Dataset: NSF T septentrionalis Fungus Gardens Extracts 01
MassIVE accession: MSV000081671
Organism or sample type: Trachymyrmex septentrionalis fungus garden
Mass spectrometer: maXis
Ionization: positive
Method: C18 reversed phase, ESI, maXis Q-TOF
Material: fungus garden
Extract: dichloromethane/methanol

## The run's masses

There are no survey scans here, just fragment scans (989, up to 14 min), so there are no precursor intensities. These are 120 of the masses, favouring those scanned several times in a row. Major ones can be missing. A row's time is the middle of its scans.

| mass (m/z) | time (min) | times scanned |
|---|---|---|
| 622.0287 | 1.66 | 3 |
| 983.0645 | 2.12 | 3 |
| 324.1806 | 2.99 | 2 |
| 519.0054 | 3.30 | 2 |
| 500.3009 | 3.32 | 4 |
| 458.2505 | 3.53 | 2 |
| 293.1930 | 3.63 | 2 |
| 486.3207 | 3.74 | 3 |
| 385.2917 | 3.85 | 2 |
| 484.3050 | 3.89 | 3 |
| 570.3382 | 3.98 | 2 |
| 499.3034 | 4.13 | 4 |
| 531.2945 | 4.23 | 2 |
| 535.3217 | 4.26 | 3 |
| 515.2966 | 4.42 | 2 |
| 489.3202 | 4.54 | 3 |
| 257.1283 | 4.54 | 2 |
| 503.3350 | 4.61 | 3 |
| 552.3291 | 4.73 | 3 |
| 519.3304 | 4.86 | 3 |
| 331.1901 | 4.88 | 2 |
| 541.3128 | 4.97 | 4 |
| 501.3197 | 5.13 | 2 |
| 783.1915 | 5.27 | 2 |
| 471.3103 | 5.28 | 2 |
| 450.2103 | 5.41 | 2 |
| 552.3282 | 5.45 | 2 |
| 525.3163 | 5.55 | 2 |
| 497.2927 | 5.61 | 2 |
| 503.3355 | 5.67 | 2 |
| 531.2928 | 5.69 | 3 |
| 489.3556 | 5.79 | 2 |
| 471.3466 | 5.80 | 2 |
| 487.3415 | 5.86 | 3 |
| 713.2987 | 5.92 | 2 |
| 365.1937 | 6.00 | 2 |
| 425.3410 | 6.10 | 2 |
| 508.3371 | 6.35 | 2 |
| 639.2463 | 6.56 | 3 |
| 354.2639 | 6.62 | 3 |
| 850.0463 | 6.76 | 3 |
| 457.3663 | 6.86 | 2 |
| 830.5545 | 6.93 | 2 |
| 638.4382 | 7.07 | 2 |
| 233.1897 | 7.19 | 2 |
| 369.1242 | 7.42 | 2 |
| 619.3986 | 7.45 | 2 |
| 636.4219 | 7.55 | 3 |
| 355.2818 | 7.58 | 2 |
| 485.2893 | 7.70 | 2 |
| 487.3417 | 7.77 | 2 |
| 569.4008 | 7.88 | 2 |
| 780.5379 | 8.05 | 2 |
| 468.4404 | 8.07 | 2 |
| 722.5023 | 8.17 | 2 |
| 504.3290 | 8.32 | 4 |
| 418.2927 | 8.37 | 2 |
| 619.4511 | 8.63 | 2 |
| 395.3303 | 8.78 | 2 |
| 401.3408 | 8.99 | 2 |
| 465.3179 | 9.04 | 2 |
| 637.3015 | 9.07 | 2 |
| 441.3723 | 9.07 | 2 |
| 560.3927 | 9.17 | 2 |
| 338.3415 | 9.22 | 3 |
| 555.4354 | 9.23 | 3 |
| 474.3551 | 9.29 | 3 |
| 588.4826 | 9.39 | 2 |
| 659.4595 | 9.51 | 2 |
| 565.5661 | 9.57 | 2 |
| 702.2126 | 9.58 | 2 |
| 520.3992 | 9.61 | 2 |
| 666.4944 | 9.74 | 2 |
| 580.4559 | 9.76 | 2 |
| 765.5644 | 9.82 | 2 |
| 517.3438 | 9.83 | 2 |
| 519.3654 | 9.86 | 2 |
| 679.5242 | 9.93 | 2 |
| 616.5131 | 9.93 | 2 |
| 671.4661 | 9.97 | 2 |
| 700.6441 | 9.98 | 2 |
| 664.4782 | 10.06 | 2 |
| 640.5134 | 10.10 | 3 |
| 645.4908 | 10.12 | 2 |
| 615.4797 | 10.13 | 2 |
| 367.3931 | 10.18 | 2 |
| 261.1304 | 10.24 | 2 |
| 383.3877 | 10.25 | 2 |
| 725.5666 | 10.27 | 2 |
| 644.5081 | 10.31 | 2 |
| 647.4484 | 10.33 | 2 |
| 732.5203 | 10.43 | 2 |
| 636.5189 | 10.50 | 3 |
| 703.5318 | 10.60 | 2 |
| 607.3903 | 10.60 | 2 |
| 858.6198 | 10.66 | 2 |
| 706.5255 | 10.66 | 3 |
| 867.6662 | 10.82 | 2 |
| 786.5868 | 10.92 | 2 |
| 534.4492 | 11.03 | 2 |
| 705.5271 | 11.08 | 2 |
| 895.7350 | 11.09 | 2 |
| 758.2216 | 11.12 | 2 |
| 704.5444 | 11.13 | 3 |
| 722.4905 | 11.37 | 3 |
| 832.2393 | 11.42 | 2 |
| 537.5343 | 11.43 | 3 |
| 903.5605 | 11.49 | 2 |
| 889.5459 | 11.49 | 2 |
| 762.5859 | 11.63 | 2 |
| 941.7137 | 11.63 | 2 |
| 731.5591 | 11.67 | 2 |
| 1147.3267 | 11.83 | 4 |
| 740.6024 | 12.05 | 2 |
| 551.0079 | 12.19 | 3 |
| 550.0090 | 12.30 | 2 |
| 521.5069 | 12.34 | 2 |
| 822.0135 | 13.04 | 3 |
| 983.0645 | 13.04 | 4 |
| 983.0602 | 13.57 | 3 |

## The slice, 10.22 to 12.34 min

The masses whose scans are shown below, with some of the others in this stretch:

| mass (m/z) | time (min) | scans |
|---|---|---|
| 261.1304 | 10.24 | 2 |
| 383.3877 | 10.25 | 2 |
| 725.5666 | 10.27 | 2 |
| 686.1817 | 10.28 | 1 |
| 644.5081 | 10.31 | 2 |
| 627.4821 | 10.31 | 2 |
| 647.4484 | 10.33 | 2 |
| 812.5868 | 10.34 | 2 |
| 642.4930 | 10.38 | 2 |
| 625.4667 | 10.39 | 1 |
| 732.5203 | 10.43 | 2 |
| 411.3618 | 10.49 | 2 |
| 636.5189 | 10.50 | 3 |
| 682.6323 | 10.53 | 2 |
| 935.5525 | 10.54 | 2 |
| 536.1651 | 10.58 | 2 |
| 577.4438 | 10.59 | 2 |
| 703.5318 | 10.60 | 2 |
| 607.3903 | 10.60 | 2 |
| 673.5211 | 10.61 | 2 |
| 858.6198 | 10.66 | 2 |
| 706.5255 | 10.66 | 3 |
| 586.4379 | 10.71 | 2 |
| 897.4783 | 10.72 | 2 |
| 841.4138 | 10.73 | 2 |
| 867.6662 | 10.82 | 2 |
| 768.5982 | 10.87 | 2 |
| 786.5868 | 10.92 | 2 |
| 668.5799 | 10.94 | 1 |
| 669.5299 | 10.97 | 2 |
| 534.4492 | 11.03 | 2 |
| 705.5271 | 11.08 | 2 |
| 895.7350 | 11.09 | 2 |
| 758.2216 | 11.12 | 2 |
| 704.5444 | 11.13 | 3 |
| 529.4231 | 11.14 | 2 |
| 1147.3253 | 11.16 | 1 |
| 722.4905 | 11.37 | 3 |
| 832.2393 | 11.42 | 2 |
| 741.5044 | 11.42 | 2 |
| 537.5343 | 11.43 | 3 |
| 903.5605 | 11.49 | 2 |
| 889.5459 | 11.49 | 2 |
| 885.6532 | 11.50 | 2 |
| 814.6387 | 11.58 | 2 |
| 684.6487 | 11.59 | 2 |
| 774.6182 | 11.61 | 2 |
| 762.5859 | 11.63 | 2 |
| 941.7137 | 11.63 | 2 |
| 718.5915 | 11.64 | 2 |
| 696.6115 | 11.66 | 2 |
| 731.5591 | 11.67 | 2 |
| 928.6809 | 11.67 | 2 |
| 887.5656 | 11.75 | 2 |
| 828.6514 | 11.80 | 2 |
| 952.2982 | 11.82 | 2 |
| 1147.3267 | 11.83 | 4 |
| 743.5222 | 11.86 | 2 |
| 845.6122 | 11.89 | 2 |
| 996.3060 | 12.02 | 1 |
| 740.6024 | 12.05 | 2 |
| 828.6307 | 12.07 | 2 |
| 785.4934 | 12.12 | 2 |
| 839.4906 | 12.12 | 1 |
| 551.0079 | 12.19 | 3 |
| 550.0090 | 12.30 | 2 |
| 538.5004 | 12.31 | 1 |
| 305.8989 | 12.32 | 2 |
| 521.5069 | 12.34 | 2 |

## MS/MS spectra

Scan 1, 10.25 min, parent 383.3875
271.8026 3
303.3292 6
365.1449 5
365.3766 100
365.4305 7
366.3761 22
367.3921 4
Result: Ion formula C25H51O2+; adduct and structure open.
Chance of each structure for C25H50O2 [M+H]+:
Pentacosanoic acid, CCCCCCCCCCCCCCCCCCCCCCCCC(=O)O: 0.25
not listed: 0.75
Peak assignments:
m/z 365.3766 C25H49O+ (loss of H2O)

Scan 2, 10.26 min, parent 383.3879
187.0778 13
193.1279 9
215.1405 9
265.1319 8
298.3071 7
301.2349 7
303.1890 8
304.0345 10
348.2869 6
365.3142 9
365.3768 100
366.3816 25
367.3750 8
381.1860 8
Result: C25H51O2+; most likely C25H50O2 as [M+H]+. No structure assigned.
Chance of each structure for C25H50O2 [M+H]+:
Pentacosanoic acid, CCCCCCCCCCCCCCCCCCCCCCCCC(=O)O: 0.17
not listed: 0.83
Peak assignments:
m/z 365.3768 C25H49O+ (loss of H2O)

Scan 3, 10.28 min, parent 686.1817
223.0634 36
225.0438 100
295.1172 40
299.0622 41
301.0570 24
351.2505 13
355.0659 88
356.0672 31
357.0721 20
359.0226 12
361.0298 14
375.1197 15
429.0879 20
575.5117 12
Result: Reads as siloxane background ion. A better scan would help confirm this.

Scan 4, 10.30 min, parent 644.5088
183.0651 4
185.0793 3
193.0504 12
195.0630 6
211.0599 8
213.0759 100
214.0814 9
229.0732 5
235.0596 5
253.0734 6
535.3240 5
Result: Tentative composition C36H70NO8+. A better scan would help confirm this.
Peak assignments:
m/z 211.0599 C10H11O5+
m/z 213.0759 C10H13O5+
m/z 235.0596 C12H11O5+

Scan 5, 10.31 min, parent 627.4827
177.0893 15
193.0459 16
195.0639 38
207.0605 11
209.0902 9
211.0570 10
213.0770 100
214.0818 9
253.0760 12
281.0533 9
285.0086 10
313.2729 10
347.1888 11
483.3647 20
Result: Tentative composition C36H67O8+. Another ion of the same compound would help confirm this.

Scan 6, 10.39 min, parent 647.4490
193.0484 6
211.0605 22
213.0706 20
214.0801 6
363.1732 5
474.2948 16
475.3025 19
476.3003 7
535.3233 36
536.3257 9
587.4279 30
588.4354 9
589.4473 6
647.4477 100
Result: C36H64NaO8+; most likely C36H64O8 as [M+Na]+. No structure assigned.
Peak assignments:
m/z 193.0484 C10H9O4+
m/z 211.0605 C10H11O5+
m/z 213.0706 C17H9+
m/z 474.2948 C26H43NaO6+•
m/z 475.3025 C26H44NaO6+ (loss of C10H20O2)
m/z 535.3233 C28H48NaO8+ (loss of C8H16)
m/z 587.4279 C34H60NaO6+ (loss of C2H4O2)
m/z 589.4473 C36H61O6+
m/z 647.4477 precursor

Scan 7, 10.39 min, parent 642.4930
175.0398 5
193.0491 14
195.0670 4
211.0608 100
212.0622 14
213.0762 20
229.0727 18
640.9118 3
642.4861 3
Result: Comes out with scan 6, and the two masses fit one molecule, C36H64O8, as [M+Na]+ there and [M+NH4]+ here. The ion is then C36H68NO8+.
Peak assignments:
m/z 175.0398 C10H7O3+
m/z 193.0491 C10H9O4+
m/z 211.0608 C10H11O5+
m/z 213.0762 C10H13O5+
m/z 229.0727 C13H11NO3+•
m/z 642.4861 precursor

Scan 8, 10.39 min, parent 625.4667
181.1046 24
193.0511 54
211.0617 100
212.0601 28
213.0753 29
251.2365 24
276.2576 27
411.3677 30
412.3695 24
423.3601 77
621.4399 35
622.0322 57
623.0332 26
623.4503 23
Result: Comes out with scan 6, and the two masses fit one molecule, C36H64O8, as [M+Na]+ there and [M+H]+ here. That would make the ion C36H65O8+.

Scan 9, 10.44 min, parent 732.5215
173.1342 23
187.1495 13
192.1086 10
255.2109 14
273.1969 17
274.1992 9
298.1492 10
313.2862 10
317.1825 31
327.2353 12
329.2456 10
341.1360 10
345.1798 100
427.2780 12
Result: Tentative composition C46H70NO6+. A better scan would help confirm this. Much of the strong signal is not assigned to this ion.

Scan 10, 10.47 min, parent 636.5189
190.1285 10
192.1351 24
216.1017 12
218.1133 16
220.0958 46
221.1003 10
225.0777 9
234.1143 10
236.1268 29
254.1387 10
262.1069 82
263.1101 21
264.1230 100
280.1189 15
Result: Tentative composition C38H70NO6+. A better scan would help confirm this.
Peak assignments:
m/z 216.1017 C13H14NO2+
m/z 220.0958 C12H14NO3+
m/z 236.1268 C13H18NO3+
m/z 254.1387 C13H20NO4+
m/z 262.1069 C14H16NO4+
m/z 264.1230 C14H18NO4+
m/z 280.1189 C14H18NO5+

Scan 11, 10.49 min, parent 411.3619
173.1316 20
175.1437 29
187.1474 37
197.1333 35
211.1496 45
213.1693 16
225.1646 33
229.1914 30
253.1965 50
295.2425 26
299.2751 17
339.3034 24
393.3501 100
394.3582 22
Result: C29H47O+; most likely C29H46O as [M+H]+. No structure assigned.

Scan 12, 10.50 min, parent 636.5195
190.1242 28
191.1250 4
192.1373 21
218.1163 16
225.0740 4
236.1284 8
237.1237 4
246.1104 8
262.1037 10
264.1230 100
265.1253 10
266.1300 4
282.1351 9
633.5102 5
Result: Tentative composition C38H70NO6+. A better scan would help confirm this.
Peak assignments:
m/z 192.1373 C12H18NO+
m/z 218.1163 C13H16NO2+
m/z 236.1284 C13H18NO3+
m/z 264.1230 C14H18NO4+

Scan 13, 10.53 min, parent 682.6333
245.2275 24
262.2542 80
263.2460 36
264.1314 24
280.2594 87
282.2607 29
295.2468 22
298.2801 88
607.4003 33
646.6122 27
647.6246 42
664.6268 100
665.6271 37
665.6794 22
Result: Ion formula C42H84NO5+; adduct and structure open. Much of the strong signal is not assigned to this ion.

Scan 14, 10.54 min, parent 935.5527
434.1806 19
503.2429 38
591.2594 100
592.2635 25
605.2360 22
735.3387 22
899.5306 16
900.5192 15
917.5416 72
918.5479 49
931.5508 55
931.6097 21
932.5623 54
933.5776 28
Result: Precursor loses H2O to 917.5416, 2 H2O to 899.5306.

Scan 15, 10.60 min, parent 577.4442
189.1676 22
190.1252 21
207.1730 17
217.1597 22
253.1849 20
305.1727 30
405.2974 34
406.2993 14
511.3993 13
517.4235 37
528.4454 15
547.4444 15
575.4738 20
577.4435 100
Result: Tentative composition C35H61O6+.

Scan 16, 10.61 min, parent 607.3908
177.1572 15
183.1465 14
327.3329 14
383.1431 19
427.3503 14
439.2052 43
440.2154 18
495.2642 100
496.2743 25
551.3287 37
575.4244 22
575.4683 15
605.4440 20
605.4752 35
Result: Tentative composition C38H56O4P+.

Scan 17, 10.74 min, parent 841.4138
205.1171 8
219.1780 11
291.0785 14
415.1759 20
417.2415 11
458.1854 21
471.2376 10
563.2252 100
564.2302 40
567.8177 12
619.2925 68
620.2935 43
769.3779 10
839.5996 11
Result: [M+H]+ of C49H60O12; best candidate, uncertain: CC(C)(C)c1cc(CCC(=O)OCC(COC(=O)CCc2ccc(O)cc2)(COC(=O)CCc2ccc(O)cc2)COC(=O)CCc2ccc(O)cc2)cc(C(C)(C)C)c1O. A better scan would help confirm this.
Chance of each structure for C49H60O12 [M+H]+:
CC(C)(C)c1cc(CCC(=O)OCC(COC(=O)CCc2ccc(O)cc2)(COC(=O)CCc2ccc(O)cc2)COC(=O)CCc2ccc(O)cc2)cc(C(C)(C)C)c1O: 0.59
not listed: 0.41
Peak assignments:
m/z 415.1759 C23H27O7+
m/z 417.2415 C28H33O3+
m/z 458.1854 C32H26O3+•
m/z 471.2376 C27H35O7+
m/z 563.2252 C32H35O9+
m/z 619.2925 C36H43O9+

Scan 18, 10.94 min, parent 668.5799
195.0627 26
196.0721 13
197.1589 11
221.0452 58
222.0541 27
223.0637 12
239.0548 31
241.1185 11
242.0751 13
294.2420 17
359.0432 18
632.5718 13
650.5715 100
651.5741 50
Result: Tentative composition C40H78NO6+. A better scan would help confirm this.

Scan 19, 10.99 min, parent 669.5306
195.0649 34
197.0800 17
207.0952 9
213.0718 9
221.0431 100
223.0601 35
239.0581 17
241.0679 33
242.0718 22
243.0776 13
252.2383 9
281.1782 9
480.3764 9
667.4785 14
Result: Tentative composition C39H73O8+. Another ion of the same compound would help confirm this.

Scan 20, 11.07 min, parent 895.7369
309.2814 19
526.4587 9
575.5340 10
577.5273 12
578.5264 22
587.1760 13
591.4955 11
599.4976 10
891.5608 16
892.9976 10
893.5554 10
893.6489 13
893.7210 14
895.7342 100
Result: Tentative composition C55H100NaO7+. Another ion of the same compound would help confirm this.

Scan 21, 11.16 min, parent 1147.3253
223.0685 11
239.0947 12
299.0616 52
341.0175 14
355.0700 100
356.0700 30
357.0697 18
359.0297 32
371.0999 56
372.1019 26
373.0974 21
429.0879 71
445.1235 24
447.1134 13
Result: Reads as siloxane background ion.

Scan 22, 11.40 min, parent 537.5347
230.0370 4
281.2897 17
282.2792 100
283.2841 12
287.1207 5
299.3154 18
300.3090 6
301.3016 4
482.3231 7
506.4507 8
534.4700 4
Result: Tentatively N-[2-(hexadecanoylamino)ethyl]hexadecanamide, CCCCCCCCCCCCCCCC(=O)NCCNC(=O)CCCCCCCCCCCCCCC or a related isomer (C34H68N2O2, [M+H]+). Class: Fatty Acyls. A better scan would help confirm this.
Peak assignments:
m/z 282.2792 C18H36NO+

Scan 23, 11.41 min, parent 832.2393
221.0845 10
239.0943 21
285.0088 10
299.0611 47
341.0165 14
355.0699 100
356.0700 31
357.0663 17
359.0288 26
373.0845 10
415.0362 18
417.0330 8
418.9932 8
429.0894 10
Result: Reads as siloxane background ion.

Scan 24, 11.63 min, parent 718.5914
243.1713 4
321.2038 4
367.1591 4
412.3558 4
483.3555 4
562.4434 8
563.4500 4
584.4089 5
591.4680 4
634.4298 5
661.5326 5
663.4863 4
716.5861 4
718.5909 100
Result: Tentative composition C42H81NNaO6+. Another ion of the same compound would help confirm this.

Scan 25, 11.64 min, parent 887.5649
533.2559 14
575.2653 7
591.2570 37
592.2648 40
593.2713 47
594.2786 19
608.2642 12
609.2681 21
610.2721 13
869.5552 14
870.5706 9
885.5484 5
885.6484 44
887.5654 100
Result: C55H75N4O6+; most likely C55H74N4O6 as [M+H]+. No structure assigned. Class: Tetrapyrroles and derivatives.
Peak assignments:
m/z 575.2653 C35H35N4O4+
m/z 591.2570 C35H35N4O5+
m/z 592.2648 C35H36N4O5+•
m/z 608.2642 C35H36N4O6+•
m/z 609.2681 C35H37N4O6+
m/z 869.5552 C55H73N4O5+ (loss of H2O)
m/z 887.5654 precursor

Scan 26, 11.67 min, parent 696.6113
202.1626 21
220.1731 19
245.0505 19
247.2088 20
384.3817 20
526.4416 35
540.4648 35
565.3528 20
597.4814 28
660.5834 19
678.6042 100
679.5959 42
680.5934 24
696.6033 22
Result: Tentative composition C42H82NO6+.

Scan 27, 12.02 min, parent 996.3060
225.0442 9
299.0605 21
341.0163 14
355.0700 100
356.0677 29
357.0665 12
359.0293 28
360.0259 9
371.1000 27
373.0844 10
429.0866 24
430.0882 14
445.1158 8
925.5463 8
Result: Reads as siloxane background ion.

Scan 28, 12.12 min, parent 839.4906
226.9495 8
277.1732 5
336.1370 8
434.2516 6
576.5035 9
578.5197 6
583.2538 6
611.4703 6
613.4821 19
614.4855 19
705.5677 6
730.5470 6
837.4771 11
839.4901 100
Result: Ion formula C46H72NaO12+; adduct and structure open. A better scan would help confirm this.

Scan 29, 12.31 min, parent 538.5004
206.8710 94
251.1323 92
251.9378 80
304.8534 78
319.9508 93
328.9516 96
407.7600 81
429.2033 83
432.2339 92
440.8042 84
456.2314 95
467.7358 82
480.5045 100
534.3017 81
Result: Reads as inorganic or metal-containing ion.

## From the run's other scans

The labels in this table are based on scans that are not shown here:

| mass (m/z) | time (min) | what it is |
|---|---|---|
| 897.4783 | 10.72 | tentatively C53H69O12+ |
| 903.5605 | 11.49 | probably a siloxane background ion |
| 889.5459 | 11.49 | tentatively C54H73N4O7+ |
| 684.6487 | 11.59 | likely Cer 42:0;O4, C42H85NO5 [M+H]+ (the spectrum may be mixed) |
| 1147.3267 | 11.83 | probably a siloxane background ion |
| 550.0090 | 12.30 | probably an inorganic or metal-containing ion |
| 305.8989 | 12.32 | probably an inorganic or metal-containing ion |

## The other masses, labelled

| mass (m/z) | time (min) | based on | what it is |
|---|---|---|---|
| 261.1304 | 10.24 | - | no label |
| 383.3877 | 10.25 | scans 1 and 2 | probably C25H50O2 [M+H]+ |
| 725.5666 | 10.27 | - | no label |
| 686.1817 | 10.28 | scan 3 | probably a siloxane background ion |
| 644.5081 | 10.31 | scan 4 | tentatively C36H70NO8+ |
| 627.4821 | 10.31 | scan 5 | tentatively C36H67O8+ |
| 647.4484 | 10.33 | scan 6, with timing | probably [M+Na]+ of the molecule that gives 642.4930 (C36H64O8) |
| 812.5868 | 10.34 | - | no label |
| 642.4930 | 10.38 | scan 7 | probably C36H64O8 [M+NH4]+ |
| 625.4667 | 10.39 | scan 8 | tentatively C36H65O8+ (the spectrum may be mixed) |
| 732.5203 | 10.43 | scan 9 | tentatively C46H70NO6+ (the spectrum may be mixed) |
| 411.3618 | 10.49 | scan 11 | probably C29H46O [M+H]+ |
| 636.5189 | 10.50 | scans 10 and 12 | tentatively C38H70NO6+ |
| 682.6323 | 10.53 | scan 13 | probably C42H84NO5+ (the spectrum may be mixed) |
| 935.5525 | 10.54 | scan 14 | no label |
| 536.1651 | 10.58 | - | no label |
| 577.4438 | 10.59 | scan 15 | tentatively C35H61O6+ |
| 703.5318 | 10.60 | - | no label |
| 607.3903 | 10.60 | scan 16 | tentatively C38H56O4P+ |
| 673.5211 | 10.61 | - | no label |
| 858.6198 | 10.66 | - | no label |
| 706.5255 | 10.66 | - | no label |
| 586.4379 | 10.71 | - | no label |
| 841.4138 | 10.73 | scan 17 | tentatively CC(C)(C)c1cc(CCC(=O)OCC(COC(=O)CCc2ccc(O)cc2)(COC(=O)CCc2ccc(O)cc2)COC(=O)CCc2ccc(O)cc2)cc(C(C)(C)C)c1O, C49H60O12 [M+H]+, usually a lab contaminant |
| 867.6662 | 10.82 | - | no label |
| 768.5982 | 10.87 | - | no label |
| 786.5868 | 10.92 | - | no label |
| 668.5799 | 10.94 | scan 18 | tentatively C40H78NO6+ |
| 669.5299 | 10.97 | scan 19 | tentatively C39H73O8+ |
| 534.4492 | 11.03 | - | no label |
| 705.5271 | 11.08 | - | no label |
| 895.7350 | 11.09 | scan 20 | tentatively C55H100NaO7+ |
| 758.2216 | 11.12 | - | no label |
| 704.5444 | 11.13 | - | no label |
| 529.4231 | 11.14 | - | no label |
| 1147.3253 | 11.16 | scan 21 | probably a siloxane background ion |
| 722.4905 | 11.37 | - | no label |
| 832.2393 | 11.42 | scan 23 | probably a siloxane background ion |
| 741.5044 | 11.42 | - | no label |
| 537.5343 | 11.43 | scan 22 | tentatively N-[2-(hexadecanoylamino)ethyl]hexadecanamide or an isomer, C34H68N2O2 [M+H]+, usually a lab contaminant |
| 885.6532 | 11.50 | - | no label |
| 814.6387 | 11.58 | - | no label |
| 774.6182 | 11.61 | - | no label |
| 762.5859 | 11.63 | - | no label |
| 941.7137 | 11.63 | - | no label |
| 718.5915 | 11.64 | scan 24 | tentatively C42H81NNaO6+ |
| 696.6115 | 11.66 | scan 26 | tentatively C42H82NO6+ |
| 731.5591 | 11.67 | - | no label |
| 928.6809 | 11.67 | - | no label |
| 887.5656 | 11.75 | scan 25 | probably C55H74N4O6 [M+H]+ |
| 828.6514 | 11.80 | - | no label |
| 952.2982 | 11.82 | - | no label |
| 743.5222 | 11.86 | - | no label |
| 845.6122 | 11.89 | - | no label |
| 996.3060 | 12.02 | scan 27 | probably a siloxane background ion |
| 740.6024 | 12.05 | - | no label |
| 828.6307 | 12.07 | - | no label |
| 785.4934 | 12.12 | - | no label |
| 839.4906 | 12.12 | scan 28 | probably C46H72NaO12+ |
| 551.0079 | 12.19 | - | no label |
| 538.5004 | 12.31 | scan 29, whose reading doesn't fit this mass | no label |
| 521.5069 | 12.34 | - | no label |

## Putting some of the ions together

- At 10.38 min, 2 masses probably come from one molecule, C36H64O8: 642.4930 [M+NH4]+ and 647.4484 [M+Na]+.